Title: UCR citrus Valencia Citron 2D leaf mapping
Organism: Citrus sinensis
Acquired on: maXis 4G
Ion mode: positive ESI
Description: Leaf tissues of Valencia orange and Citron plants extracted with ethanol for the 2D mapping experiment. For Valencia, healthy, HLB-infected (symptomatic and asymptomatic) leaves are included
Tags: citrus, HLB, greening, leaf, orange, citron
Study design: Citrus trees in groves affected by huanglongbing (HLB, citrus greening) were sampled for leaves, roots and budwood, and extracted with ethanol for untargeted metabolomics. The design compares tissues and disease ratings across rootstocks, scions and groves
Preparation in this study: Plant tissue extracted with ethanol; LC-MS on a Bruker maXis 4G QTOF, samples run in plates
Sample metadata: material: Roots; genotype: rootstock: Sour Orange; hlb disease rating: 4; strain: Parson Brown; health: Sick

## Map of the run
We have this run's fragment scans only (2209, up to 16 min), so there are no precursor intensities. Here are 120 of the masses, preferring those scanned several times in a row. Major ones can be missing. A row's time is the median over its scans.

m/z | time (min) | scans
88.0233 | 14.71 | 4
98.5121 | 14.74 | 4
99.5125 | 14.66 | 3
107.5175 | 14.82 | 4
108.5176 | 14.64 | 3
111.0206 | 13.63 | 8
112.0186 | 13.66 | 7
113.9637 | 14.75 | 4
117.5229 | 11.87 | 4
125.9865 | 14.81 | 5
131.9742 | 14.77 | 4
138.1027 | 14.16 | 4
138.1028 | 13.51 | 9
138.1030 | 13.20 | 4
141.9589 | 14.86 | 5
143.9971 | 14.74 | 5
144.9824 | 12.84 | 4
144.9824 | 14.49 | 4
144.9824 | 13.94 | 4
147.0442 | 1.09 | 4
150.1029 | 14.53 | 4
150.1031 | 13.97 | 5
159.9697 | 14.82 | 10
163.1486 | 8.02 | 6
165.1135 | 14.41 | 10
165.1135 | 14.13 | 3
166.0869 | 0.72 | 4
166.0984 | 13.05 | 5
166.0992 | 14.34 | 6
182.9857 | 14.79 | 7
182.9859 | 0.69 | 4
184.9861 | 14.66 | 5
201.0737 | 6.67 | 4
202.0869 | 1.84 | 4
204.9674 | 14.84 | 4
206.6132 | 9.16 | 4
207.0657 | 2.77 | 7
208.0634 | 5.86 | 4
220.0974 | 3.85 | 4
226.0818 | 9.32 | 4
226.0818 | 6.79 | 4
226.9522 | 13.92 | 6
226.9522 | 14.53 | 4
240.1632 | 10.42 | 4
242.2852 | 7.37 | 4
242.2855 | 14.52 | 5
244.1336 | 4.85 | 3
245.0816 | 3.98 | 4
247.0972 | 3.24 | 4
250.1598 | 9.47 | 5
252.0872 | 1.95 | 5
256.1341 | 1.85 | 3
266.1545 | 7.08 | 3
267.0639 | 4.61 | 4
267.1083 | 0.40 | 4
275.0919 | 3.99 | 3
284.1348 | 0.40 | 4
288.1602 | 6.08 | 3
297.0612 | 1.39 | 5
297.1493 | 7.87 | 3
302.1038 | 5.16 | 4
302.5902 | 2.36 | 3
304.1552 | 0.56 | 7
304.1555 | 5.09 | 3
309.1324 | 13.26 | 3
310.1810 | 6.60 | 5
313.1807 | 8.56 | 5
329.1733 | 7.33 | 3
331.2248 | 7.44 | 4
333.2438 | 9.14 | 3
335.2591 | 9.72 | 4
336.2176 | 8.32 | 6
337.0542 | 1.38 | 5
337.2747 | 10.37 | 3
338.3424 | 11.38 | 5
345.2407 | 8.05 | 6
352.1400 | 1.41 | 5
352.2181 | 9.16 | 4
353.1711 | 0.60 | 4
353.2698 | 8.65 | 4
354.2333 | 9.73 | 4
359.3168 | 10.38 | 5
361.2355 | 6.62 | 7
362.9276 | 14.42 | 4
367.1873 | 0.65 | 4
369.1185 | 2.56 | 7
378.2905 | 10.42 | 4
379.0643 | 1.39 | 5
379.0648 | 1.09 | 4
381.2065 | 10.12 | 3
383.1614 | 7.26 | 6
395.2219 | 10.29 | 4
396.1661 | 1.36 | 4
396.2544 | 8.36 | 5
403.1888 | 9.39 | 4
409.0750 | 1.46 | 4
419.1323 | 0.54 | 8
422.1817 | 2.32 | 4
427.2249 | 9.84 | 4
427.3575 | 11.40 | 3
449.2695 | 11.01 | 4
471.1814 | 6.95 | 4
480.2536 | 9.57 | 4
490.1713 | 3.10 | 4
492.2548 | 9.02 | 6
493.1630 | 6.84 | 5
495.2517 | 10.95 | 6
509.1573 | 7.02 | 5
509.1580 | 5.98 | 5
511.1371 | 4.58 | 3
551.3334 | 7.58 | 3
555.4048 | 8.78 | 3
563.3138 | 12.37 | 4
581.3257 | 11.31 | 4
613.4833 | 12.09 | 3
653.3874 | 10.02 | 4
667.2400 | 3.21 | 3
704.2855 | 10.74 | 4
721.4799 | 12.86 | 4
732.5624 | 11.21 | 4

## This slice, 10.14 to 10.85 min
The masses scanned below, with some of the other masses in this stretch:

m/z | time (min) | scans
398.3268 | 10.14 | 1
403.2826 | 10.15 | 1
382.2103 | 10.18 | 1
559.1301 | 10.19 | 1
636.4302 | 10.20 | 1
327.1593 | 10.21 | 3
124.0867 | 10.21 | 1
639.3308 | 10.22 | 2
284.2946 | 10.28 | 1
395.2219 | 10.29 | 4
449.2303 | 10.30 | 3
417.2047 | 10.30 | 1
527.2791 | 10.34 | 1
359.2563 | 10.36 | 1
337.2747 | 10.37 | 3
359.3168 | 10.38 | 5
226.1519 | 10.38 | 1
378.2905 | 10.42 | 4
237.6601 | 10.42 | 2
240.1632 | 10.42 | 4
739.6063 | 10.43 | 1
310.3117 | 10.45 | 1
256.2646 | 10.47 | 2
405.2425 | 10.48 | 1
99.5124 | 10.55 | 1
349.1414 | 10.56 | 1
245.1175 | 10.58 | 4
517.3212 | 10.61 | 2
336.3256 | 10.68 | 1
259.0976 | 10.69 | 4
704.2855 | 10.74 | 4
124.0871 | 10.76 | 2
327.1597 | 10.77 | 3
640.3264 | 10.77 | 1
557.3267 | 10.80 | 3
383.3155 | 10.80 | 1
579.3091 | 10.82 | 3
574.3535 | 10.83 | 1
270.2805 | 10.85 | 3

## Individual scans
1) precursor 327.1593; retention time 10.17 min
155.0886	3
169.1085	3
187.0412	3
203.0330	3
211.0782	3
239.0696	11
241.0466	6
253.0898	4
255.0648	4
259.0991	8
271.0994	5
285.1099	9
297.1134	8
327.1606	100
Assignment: Ion formula probably C20H23O4+.

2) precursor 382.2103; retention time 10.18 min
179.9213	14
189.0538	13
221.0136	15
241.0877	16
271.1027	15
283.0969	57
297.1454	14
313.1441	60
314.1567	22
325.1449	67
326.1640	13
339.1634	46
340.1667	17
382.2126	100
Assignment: Composition C24H29O4+; not identified further. What was isolated is the M+1 isotope of that ion.

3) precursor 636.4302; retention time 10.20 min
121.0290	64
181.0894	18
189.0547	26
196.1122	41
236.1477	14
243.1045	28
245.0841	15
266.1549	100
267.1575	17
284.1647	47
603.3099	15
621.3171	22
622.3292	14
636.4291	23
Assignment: No annotation.

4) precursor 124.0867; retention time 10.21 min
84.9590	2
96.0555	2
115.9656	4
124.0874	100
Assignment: Mass differences fit C2H4 to 96.0555. Ion formula probably C6H10N3+. A better scan would help confirm this.

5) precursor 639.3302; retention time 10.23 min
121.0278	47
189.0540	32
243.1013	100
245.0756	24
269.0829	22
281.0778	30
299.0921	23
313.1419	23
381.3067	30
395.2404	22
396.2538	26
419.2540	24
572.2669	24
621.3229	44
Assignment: Unassigned.

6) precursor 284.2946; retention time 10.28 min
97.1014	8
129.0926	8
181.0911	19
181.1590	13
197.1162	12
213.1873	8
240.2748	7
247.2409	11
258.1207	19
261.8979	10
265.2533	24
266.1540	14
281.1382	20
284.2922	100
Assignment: Fragments with one fitting formula: 97.1014 C7H13+.

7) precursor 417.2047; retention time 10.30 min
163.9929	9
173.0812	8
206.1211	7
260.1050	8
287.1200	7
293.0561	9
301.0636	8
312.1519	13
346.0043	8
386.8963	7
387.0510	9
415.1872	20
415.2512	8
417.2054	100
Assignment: Ion formula probably C25H30NaO4+. Another ion of the same compound would help confirm this.

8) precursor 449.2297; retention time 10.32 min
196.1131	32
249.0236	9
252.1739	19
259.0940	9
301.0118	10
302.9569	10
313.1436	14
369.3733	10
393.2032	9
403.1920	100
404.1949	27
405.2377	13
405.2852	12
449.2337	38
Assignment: Ion formula probably C26H34NaO5+. A better scan would help confirm this. Some main peaks are unassigned, so the spectrum may be mixed.

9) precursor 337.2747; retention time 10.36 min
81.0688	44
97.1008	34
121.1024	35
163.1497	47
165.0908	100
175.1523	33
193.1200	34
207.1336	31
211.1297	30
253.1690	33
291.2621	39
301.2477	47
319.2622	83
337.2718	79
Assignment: Tentatively Pregnanetriol, CC(O)C1(O)CCC2C3CCC4CC(O)CCC4(C)C3CCC21C (C21H36O3, [M+H]+).

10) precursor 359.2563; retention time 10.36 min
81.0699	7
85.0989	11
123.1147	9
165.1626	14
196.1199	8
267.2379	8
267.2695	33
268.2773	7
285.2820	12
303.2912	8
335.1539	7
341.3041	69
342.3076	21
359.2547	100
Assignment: Appears at about the same time as scan 9, and together they fit one molecule, C21H36O3, as [M+H]+ there and [M+Na]+ here. So this ion is probably C21H36NaO3+.

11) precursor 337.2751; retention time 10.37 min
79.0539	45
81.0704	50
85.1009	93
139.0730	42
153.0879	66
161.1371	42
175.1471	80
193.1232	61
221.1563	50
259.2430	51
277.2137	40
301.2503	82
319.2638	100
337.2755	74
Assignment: Mass differences fit H2O to 319.2638. Tentatively Pregnanetriol, CC(O)C1(O)CCC2C3CCC4CC(O)CCC4(C)C3CCC21C (C21H36O3, [M+H]+).

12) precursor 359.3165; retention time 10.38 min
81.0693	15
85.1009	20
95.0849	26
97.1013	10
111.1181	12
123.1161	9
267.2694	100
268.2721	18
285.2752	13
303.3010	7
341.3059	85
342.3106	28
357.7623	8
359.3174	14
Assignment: Mass differences fit H2O to 341.3059. Tentatively the lipid MG 18:0 (C21H42O4, [M+H]+). A better scan would help confirm this. (p = 0.54)

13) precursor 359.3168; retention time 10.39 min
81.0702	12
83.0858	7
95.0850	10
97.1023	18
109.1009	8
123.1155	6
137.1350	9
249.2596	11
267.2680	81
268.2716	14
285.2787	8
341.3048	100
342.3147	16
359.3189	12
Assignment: Mass differences fit H2O to 341.3048. Likely the lipid MG 18:0 (C21H42O4, [M+H]+). (p = 0.76)

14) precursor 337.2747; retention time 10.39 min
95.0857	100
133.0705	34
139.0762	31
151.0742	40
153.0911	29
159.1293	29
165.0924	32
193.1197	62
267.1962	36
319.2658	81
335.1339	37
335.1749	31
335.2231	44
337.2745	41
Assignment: Tentatively Pregnanetriol, CC(O)C1(O)CCC2C3CCC4CC(O)CCC4(C)C3CCC21C (C21H36O3, [M+H]+).

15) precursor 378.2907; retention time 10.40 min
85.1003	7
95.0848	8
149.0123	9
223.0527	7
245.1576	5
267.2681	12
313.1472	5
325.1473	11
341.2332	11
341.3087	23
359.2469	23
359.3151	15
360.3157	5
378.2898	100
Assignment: Unassigned.

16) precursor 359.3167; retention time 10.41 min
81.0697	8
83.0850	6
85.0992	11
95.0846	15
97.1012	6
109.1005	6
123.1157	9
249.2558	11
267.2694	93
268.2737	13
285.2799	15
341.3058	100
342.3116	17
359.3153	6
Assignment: Mass differences fit H2O to 341.3058. Peaks explained: 341.3058 C21H41O3+, 285.2799 C18H37O2+, 267.2694 C18H35O+, 109.1005 C8H13+, 83.0850 C6H11+, 81.0697 C6H9+. Likely the lipid MG 18:0 (C21H42O4, [M+H]+). (p = 0.76)

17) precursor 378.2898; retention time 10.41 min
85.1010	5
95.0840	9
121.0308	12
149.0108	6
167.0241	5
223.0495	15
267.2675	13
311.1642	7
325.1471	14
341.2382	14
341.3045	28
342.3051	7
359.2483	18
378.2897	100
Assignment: Fragments with one fitting formula: 85.1010 C6H13+.

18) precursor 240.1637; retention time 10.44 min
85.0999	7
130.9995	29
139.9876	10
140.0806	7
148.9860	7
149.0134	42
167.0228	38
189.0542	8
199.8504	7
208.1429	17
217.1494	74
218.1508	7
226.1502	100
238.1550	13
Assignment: No confident match or formula.

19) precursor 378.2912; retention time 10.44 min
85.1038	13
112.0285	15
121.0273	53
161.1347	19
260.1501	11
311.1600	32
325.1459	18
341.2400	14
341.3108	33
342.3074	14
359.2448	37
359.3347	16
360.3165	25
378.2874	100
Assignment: Unassigned.

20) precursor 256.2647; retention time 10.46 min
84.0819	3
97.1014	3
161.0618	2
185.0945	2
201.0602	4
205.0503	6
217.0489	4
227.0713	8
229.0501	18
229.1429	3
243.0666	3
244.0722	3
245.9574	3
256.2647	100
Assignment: Ion formula probably C16H34NO+. A better scan would help confirm this.

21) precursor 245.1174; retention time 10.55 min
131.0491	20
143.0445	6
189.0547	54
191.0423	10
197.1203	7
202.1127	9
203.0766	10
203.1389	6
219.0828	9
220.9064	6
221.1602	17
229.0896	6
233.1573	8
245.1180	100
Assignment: Mass differences fit C4H8 to 189.0547. Tentatively Osthole, COc1ccc2ccc(=O)oc2c1CC=C(C)C (C15H16O3, [M+H]+).

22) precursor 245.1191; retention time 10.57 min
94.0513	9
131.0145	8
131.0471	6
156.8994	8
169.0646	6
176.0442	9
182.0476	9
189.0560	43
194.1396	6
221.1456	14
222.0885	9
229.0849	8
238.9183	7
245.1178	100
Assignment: Mass differences fit C4H8 to 189.0560. Composition C15H17O3+; not identified further. A better scan would help confirm this.

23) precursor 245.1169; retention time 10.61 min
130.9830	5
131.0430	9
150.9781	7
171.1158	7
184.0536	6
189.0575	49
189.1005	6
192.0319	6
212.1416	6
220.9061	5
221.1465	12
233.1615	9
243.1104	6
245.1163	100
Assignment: Mass differences fit C2H2O3 to 171.1158. Composition C15H17O3+; not identified further. A better scan would help confirm this.

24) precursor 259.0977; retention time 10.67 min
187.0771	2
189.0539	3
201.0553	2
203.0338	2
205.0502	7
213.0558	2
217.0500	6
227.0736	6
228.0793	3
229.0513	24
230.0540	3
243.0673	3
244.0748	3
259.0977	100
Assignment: Mass differences fit C3H6 to 217.0500. Composition C15H15O4+; not identified further. A better scan would help confirm this.

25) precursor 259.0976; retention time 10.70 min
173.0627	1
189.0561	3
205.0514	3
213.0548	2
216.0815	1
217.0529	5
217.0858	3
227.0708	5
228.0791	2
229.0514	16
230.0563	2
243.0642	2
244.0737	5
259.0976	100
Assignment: Mass differences fit CH4O to 227.0708, C2H2O to 217.0858, C2H6O to 213.0548. Composition C15H15O4+; not identified further. A better scan would help confirm this.

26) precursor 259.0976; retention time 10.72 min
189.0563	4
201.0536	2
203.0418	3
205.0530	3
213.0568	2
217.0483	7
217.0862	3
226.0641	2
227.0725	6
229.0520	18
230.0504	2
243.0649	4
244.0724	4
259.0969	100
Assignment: Mass differences fit C2H2O to 217.0862. Composition C15H15O4+; not identified further. A better scan would help confirm this.

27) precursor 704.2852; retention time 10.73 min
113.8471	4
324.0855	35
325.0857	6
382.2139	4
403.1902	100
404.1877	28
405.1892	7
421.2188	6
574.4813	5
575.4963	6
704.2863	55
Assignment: Candidate ion formulas, none certain: C40H43NNaO9+ 0.08.

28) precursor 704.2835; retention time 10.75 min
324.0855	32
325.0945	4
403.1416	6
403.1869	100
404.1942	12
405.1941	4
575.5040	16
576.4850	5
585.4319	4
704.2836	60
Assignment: Candidate ion formulas, none certain: C37H42N3O11+ 0.11.

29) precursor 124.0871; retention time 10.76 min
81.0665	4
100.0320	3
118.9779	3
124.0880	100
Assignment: Likely formula C6H9N3 ([M+H]+, ion C6H10N3+).

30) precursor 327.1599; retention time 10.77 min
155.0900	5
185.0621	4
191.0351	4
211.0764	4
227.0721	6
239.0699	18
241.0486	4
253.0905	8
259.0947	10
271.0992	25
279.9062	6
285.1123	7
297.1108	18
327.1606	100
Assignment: Mass differences fit C3H6 to 285.1123. Ion formula probably C20H23O4+. A better scan would help confirm this.

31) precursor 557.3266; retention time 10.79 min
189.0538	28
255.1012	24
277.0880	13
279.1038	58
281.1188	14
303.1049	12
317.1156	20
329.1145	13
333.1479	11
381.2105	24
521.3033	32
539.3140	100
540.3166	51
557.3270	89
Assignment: Mass differences fit H2O to 539.3140, 2 H2O to 521.3033.

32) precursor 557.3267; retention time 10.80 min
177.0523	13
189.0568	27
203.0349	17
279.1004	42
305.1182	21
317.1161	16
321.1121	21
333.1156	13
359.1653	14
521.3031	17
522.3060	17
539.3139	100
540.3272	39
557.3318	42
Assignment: Mass differences fit H2O to 539.3139.

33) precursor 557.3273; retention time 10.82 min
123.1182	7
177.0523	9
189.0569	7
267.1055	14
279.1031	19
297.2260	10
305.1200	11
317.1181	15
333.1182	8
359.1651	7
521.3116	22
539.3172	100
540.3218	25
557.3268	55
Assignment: Mass differences fit H2O to 539.3172. Candidate ion formulas, none certain: C28H49N2O7S+ 0.18.

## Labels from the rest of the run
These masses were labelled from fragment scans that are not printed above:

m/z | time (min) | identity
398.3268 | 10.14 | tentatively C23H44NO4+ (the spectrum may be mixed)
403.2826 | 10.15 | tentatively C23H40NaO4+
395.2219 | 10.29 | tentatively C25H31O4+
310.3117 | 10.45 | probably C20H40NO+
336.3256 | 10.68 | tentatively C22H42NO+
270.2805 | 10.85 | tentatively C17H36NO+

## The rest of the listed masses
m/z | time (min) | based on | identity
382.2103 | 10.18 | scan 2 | perhaps an isotope peak of C24H29O4+
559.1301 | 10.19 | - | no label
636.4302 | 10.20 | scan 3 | no label
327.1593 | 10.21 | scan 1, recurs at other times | tentatively C20H23O4+ (perhaps background, or a peak's tail)
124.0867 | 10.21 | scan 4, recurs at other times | tentatively C6H10N3+ (perhaps background, or a peak's tail)
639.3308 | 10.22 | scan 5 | no label
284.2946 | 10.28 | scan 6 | no label
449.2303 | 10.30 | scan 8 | tentatively C26H34NaO5+ (the spectrum may be mixed)
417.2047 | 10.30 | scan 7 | tentatively C25H30NaO4+
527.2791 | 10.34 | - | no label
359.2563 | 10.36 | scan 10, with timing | probably [M+Na]+ of the molecule that gives 337.2747 (tentatively Pregnanetriol)
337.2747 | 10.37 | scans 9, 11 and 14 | tentatively Pregnanetriol, C21H36O3 [M+H]+
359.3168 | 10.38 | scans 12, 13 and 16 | likely MG 18:0, C21H42O4 [M+H]+
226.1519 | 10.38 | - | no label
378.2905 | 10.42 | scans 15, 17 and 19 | no label
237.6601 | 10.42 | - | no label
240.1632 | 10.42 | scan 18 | no label
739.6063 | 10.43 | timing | probably [2M+Na]+ of the molecule that gives 359.3168 (likely MG 18:0)
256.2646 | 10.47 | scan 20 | tentatively C16H34NO+
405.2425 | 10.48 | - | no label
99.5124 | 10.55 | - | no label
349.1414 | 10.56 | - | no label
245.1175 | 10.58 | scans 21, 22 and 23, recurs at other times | tentatively Osthole, C15H16O3 [M+H]+ (perhaps background, or a peak's tail)
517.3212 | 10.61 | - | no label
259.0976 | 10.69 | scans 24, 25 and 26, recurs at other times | probably C15H15O4+ (perhaps background, or a peak's tail)
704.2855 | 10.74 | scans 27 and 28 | no label
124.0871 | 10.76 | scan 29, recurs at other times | probably C6H9N3 [M+H]+ (perhaps background, or a peak's tail)
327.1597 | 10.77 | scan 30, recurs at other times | tentatively C20H23O4+ (perhaps background, or a peak's tail)
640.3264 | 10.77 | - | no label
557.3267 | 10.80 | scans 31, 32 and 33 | no label
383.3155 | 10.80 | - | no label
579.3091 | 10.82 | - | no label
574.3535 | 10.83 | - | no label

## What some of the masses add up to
- At 10.37 min, 2 masses probably come from one molecule, tentatively Pregnanetriol (C21H36O3): 337.2747 [M+H]+ and 359.2563 [M+Na]+.
- At 10.38 min, 2 masses probably come from one molecule, likely MG 18:0 (C21H42O4): 359.3168 [M+H]+ and 739.6063 [2M+Na]+.